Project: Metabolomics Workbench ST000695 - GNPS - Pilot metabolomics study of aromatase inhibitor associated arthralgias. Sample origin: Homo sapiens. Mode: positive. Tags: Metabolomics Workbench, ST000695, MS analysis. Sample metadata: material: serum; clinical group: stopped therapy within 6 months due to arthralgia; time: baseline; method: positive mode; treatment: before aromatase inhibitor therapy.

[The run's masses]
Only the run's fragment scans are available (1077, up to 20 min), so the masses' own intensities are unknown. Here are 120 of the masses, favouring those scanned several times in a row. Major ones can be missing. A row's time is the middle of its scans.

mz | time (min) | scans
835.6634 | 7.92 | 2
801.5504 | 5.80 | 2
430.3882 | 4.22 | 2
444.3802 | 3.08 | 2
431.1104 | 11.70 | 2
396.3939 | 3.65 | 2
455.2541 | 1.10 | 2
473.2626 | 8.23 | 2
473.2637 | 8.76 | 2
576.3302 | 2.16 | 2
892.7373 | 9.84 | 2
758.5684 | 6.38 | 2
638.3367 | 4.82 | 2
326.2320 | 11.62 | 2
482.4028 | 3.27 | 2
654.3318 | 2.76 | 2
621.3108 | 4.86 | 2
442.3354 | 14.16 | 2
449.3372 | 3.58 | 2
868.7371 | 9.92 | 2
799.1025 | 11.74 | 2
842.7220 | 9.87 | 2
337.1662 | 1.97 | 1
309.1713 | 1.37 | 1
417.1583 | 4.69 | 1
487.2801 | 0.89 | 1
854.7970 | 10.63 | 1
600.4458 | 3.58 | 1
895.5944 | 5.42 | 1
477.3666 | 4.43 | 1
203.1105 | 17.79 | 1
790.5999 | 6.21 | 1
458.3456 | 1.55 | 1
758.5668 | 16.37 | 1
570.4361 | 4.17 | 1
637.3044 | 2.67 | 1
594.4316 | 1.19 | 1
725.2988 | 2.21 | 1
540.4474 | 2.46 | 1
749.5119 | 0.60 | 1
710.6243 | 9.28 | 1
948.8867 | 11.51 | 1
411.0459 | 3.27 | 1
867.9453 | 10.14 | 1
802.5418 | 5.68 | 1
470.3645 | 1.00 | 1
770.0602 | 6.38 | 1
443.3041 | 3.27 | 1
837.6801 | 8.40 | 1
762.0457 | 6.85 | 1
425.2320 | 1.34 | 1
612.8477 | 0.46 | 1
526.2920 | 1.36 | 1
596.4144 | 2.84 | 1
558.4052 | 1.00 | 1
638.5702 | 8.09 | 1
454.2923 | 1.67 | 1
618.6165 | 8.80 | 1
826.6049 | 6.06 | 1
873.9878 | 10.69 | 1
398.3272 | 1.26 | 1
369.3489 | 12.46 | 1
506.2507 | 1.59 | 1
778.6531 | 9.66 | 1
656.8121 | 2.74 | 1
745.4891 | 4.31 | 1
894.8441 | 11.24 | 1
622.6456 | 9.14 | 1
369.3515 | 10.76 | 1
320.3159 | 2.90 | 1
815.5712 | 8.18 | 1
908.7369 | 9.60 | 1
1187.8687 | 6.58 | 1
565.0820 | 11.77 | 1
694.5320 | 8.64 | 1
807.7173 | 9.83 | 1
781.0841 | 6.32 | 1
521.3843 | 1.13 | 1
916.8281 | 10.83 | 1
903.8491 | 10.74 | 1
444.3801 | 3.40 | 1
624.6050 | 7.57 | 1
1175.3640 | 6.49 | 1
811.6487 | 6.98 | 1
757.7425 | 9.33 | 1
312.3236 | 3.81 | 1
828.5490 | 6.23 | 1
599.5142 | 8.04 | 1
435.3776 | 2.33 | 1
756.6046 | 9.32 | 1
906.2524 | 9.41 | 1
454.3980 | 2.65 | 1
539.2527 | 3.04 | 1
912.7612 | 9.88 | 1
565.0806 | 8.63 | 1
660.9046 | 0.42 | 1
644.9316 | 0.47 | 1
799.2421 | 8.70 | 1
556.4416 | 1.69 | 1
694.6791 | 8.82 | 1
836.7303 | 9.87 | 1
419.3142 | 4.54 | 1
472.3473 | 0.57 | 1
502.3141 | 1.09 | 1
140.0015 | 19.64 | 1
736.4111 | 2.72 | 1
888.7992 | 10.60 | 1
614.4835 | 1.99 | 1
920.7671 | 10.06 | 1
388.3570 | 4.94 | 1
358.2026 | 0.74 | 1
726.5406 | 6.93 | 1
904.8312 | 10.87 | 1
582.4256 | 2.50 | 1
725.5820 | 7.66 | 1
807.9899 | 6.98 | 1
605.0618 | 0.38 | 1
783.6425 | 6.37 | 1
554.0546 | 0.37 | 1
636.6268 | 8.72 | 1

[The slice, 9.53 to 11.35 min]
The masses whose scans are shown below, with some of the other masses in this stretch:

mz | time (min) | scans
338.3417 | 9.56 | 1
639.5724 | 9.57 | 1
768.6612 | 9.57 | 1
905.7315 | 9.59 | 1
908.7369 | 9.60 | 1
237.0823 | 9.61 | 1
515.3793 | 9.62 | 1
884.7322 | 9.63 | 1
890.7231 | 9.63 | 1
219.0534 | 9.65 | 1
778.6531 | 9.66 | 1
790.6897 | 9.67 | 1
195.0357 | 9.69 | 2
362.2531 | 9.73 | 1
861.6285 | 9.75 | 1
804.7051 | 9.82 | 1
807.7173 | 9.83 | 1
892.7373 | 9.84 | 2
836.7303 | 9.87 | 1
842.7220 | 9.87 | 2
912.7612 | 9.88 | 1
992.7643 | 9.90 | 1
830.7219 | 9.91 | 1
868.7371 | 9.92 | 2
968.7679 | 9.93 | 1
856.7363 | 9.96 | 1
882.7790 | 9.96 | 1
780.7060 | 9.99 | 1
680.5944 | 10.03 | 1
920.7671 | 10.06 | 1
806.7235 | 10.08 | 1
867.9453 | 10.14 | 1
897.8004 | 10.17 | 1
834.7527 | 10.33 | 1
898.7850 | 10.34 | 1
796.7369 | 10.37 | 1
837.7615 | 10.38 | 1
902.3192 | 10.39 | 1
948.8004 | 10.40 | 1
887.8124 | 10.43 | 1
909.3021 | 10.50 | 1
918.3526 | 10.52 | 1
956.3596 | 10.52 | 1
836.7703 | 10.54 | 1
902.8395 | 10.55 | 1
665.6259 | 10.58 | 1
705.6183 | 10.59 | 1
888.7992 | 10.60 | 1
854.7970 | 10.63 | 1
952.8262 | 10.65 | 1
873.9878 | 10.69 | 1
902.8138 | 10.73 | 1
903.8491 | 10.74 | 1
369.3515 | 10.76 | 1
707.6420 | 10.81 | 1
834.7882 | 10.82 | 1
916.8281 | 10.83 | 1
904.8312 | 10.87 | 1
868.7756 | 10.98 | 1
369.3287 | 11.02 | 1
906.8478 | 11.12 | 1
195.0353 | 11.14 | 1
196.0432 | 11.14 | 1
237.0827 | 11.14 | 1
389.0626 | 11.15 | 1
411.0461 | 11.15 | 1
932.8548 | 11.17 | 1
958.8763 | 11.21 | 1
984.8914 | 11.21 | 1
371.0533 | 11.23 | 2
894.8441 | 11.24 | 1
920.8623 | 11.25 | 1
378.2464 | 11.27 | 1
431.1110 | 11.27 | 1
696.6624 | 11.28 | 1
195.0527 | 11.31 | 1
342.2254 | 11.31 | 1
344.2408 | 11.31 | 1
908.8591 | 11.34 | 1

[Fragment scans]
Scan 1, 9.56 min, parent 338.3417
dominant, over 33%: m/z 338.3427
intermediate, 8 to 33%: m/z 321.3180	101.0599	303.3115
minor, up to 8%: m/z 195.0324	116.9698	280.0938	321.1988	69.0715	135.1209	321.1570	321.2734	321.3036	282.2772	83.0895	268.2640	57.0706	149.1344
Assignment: Best ion formula, uncertain: C22H44NO+.

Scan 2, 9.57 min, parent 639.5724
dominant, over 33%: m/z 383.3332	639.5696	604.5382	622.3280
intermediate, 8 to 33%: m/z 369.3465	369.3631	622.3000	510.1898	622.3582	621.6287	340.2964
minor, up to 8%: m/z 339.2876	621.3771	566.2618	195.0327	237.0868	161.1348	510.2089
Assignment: Best ion formula, uncertain: C43H75O3+. This ion alone may not settle the call.

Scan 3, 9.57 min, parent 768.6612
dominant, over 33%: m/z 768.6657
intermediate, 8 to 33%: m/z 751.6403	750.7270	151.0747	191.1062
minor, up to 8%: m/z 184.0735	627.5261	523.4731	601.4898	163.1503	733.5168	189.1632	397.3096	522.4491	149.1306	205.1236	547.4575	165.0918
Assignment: Ion C53H86NO2+, likely [M+NH4]+ of C53H82O2; structure open. Confidence 0.70. Likely class: Prenol lipids.
Annotated peaks: 768.6657 = C53H86NO2+ (precursor); 751.6403 = C53H83O2+ (loss of NH3); 601.4898 = C41H63NO2+•; 523.4731 = C36H61NO+•; 397.3096 = C27H41O2+; 205.1236 = C13H17O2+; 191.1062 = C12H15O2+; 189.1632 = C14H21+; 165.0918 = C10H13O2+; 151.0747 = C9H11O2+

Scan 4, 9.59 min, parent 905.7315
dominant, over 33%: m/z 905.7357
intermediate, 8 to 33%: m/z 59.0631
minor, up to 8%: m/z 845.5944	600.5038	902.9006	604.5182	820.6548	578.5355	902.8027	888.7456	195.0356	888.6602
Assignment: Best ion formula, uncertain: C57H97N2O6+. This ion alone may not settle the call.

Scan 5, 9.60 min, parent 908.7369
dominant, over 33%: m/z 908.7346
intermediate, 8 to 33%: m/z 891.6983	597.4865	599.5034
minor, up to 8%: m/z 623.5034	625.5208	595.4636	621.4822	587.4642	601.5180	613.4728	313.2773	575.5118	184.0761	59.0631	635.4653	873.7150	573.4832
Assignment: The ion is C57H98NO7+. Confidence 0.98. Likely class: Glycerolipids.
Annotated peaks: 908.7346 = C57H98NO7+ (precursor); 635.4653 = C41H63O5+; 625.5208 = C41H69O4+; 623.5034 = C41H67O4+; 601.5180 = C39H69O4+; 599.5034 = C39H67O4+; 597.4865 = C39H65O4+; 595.4636 = C38H61NO4+•; 184.0761 = C12H10NO+

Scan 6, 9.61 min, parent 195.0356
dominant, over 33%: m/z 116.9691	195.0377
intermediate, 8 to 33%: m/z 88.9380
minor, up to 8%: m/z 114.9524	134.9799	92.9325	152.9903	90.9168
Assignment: Reads as inorganic or metal-containing ion. Confidence 0.80.

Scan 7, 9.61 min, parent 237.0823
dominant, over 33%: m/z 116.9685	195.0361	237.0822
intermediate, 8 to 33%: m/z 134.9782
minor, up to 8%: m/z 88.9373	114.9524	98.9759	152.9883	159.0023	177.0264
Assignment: Reads as inorganic or metal-containing ion. Confidence 0.93.

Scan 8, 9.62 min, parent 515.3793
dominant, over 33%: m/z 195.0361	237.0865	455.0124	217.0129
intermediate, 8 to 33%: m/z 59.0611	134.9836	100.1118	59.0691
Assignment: By mass alone: 100.1118 C6H14N+, 59.0611 C2H7N2+.

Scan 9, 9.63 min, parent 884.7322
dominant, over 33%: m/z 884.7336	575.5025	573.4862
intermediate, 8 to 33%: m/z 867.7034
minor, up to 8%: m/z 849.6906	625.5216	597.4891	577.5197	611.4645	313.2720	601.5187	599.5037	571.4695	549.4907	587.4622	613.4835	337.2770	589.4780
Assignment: Best ion formula, uncertain: C55H98NO7+.
Annotated peaks: 884.7336 = C55H98NO7+ (precursor); 867.7034 = C55H95O7+ (loss of NH3); 625.5216 = C41H69O4+; 611.4645 = C39H63O5+; 597.4891 = C39H65O4+; 577.5197 = C37H69O4+; 575.5025 = C37H67O4+; 573.4862 = C37H65O4+

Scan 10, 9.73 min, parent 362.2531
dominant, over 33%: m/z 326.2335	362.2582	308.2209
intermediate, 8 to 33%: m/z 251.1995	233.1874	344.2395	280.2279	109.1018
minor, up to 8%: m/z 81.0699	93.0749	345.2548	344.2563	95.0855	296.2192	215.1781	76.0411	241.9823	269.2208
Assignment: Losses from the precursor: 2 H2O to 326.2335. Candidate ion formulas, none certain: C18H36NO6+ 0.93. Top candidate: [M+H]+ of C18H35NO6. If C18H36NO6+: assigned product ions: 326.2335 C18H32NO4+, 308.2209 C18H30NO3+, 280.2279 C17H30NO2+, 251.1995 C16H27O2+, 109.1018 C8H13+, 95.0855 C7H11+, 81.0699 C6H9+.

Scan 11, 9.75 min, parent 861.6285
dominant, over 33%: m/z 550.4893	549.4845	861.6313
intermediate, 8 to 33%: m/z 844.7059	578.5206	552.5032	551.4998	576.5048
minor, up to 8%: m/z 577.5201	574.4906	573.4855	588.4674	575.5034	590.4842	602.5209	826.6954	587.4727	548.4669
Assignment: Best ion formula, uncertain: C53H90KO6+.
Annotated peaks: 861.6313 = C53H90KO6+ (precursor); 578.5206 = C39H71K+•; 577.5201 = C37H69O4+; 573.4855 = C37H65O4+; 551.4998 = C37H68K+; 550.4893 = C37H67K+•

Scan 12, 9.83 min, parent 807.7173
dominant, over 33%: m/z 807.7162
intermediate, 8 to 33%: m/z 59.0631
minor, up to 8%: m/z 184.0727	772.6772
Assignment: Best ion formula, uncertain: C49H95N2O6+. This ion alone may not settle the call.

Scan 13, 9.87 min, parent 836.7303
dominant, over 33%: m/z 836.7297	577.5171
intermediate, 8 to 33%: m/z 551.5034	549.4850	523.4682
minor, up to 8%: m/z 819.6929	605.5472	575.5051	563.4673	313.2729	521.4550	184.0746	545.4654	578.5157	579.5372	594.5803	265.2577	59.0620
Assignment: Best ion formula, uncertain: C51H98NO7+. Confidence 0.67.
Annotated peaks: 836.7297 = C51H98NO7+ (precursor); 577.5171 = C37H69O4+; 575.5051 = C37H67O4+; 563.4673 = C35H63O5+; 551.5034 = C35H67O4+; 313.2729 = C19H37O3+

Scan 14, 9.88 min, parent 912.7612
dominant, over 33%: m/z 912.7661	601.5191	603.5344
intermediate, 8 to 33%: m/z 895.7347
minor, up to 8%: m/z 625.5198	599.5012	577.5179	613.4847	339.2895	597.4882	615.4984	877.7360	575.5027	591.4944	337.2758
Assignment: Best ion formula, uncertain: C57H102NO7+.
Annotated peaks: 912.7661 = C57H102NO7+ (precursor); 895.7347 = C57H99O7+ (loss of NH3); 625.5198 = C41H69O4+; 613.4847 = C39H65O5+; 603.5344 = C39H71O4+; 601.5191 = C39H69O4+; 599.5012 = C39H67O4+; 577.5179 = C37H69O4+

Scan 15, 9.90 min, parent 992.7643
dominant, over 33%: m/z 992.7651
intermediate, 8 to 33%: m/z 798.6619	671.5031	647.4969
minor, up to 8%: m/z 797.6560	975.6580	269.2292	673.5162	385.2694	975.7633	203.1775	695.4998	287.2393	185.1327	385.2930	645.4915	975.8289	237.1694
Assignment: Best ion formula, uncertain: C65H102NO6+. Confidence 0.81.
Annotated peaks: 992.7651 = C65H102NO6+ (precursor); 798.6619 = C50H88NO6+; 673.5162 = C45H69O4+; 671.5031 = C45H67O4+; 287.2393 = C20H31O+; 185.1327 = C14H17+

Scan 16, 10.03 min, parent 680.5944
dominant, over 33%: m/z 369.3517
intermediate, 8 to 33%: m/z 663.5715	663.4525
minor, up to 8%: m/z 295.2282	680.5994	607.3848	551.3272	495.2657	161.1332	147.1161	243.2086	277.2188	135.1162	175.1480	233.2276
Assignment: Ion C45H78NO3+, likely [M+NH4]+ of C45H74O3; structure open. Confidence 1.00. Likely class: Steroids and steroid derivatives.
Annotated peaks: 680.5994 = C45H78NO3+ (precursor); 663.5715 = C45H75O3+ (loss of NH3); 369.3517 = C27H45+; 295.2282 = C18H31O3+

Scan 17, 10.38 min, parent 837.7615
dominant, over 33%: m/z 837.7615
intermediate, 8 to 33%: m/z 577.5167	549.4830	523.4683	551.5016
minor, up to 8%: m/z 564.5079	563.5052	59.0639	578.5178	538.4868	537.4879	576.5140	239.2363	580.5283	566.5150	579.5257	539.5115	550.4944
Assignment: Best ion formula, uncertain: C51H101N2O6+. This ion alone may not settle the call. Confidence 0.89.
Annotated peaks: 837.7615 = C51H101N2O6+ (precursor); 580.5283 = C36H70NO4+; 563.5052 = C36H67O4+; 551.5016 = C35H67O4+; 549.4830 = C30H65N2O6+; 538.4868 = C33H64NO4+; 537.4879 = C34H65O4+; 239.2363 = C16H31O+

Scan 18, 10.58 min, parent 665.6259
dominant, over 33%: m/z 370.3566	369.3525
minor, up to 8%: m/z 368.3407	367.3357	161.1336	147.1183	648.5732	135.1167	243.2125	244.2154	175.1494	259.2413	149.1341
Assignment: The ion is C46H81O2+.

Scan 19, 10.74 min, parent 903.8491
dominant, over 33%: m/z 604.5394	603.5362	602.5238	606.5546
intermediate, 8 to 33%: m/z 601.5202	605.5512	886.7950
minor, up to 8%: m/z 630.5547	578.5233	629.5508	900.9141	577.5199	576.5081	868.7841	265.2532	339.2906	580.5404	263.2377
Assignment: Best ion formula, uncertain: C57H111N2O5+. This ion alone may not settle the call.

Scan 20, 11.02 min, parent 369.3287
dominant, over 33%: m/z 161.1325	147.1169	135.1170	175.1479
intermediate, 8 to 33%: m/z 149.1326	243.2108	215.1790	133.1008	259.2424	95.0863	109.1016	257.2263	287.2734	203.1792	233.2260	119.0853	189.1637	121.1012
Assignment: By mass alone: 161.1325 C12H17+, 149.1326 C11H17+, 147.1169 C11H15+, 135.1170 C10H15+, 133.1008 C10H13+, 121.1012 C9H13+, 119.0853 C9H11+, 109.1016 C8H13+, 95.0863 C7H11+.

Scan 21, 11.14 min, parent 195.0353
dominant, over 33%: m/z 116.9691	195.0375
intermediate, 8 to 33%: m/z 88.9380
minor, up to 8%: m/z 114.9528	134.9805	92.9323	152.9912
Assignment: Reads as inorganic or metal-containing ion. Confidence 0.80.

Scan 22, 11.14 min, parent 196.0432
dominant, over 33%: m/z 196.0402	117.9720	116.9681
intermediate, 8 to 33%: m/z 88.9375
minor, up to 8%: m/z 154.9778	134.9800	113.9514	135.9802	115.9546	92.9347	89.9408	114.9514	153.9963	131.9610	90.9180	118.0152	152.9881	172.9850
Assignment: Reads as inorganic or metal-containing ion. Confidence 0.80.

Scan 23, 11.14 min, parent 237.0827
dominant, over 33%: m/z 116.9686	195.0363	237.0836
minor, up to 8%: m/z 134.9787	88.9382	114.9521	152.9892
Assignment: Reads as inorganic or metal-containing ion. Confidence 0.93.

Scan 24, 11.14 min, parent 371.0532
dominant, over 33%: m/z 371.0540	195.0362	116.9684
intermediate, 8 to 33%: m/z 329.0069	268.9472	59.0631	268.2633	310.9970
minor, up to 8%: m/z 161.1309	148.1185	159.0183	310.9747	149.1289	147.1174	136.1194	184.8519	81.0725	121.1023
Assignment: Reads as metal adduct ion. A better scan would help confirm this. Confidence 0.76.

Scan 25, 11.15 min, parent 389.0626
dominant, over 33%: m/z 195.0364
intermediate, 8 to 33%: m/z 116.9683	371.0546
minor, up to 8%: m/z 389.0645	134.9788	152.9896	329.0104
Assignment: Possibly a dimer of the ion at 195.0364. Losses from the precursor: H2O to 371.0546.

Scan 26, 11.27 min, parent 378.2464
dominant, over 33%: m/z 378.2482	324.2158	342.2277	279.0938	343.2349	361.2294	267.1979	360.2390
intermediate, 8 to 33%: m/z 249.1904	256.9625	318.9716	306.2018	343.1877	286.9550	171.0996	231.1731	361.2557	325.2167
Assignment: Best ion formula, uncertain: C18H36NO7+. A better scan would help confirm this.

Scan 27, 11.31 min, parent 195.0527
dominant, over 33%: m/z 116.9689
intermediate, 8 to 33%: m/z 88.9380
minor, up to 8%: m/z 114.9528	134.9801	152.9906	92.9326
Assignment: Reads as inorganic or metal-containing ion. Confidence 0.80.

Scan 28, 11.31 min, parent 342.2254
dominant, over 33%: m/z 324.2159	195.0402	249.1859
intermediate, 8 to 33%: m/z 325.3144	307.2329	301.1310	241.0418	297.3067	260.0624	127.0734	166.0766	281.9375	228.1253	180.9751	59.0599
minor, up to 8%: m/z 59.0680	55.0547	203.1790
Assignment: Losses from the precursor: H2O to 324.2159. By mass alone: 59.0599 C2H7N2+, 55.0547 C4H7+.

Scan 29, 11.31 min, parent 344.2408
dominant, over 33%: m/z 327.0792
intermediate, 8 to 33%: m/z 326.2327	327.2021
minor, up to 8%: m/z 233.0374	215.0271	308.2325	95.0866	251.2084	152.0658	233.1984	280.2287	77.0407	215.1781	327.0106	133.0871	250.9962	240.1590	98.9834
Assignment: Best ion formula, uncertain: C18H34NO5+. This ion alone may not settle the call. Much of the strong signal is not assigned to this ion.

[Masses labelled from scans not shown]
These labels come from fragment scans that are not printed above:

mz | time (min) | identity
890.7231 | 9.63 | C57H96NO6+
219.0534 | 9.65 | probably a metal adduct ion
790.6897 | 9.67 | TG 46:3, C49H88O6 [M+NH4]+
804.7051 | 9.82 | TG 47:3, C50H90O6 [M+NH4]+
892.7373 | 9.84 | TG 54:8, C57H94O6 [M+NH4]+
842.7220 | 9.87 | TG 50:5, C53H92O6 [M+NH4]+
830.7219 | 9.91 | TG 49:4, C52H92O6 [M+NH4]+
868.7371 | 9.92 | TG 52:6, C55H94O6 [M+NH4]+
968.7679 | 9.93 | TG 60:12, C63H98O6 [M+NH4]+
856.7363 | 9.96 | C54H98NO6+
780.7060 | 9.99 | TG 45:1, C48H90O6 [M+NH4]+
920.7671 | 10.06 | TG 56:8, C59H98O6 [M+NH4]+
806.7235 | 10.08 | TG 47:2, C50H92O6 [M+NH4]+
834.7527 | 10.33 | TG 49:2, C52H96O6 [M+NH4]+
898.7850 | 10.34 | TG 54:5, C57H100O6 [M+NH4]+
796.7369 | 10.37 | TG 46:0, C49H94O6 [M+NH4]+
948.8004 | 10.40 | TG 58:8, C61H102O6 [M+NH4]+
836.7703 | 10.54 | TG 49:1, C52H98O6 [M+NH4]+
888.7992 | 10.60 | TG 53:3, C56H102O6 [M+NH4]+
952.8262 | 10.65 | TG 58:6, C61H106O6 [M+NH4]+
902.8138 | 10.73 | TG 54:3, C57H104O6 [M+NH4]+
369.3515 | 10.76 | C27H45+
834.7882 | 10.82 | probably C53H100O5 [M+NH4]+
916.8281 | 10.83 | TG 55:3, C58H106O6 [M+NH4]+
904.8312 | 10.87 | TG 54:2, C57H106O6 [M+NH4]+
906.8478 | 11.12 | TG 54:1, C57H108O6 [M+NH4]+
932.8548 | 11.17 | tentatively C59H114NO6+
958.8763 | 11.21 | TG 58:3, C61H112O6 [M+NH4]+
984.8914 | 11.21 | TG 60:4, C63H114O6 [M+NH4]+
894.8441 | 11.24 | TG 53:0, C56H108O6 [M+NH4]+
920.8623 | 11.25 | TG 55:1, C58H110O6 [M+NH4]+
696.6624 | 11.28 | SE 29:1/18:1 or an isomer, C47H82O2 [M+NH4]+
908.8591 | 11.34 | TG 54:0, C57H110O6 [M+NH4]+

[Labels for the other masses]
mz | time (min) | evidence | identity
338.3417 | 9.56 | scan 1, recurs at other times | tentatively C22H44NO+ (perhaps background, or a peak's tail)
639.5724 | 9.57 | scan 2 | tentatively C43H75O3+
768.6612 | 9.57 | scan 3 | probably C53H82O2 [M+NH4]+
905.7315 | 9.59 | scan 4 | tentatively C57H97N2O6+
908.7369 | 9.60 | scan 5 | C57H98NO7+
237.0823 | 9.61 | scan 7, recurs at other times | probably an inorganic or metal-containing ion (perhaps background, or a peak's tail)
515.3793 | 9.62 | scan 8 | unknown
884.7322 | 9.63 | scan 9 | tentatively C55H98NO7+
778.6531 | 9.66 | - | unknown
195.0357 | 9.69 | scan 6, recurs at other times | probably an inorganic or metal-containing ion (perhaps background, or a peak's tail)
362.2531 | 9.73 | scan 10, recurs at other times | unknown (perhaps background, or a peak's tail)
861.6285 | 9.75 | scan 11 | tentatively C53H90KO6+
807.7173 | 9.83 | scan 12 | tentatively C49H95N2O6+
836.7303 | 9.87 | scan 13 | tentatively C51H98NO7+
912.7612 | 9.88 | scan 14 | tentatively C57H102NO7+
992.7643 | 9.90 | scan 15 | tentatively C65H102NO6+
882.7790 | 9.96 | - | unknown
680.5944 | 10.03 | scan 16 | probably C45H74O3 [M+NH4]+
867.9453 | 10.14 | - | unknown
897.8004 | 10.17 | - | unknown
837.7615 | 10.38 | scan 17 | tentatively C51H101N2O6+
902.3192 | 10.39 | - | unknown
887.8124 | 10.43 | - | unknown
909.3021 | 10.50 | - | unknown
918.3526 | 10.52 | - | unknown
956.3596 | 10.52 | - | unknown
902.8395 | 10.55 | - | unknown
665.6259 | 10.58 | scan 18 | probably C46H81O2+
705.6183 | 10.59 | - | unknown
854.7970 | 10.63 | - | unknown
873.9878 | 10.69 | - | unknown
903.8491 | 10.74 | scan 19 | tentatively C57H111N2O5+
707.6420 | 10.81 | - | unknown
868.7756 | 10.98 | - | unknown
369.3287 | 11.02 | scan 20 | unknown
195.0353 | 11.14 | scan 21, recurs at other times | probably an inorganic or metal-containing ion (perhaps background, or a peak's tail)
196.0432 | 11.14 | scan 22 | probably an inorganic or metal-containing ion
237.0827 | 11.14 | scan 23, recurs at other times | probably an inorganic or metal-containing ion (perhaps background, or a peak's tail)
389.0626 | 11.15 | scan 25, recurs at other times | unknown (perhaps background, or a peak's tail)
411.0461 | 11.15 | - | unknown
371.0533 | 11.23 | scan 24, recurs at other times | probably a metal adduct ion (perhaps background, or a peak's tail)
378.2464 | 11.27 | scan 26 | tentatively C18H36NO7+
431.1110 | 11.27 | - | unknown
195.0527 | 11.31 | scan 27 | probably an inorganic or metal-containing ion
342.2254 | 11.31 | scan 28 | unknown
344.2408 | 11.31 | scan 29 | tentatively C18H34NO5+ (the spectrum may be mixed)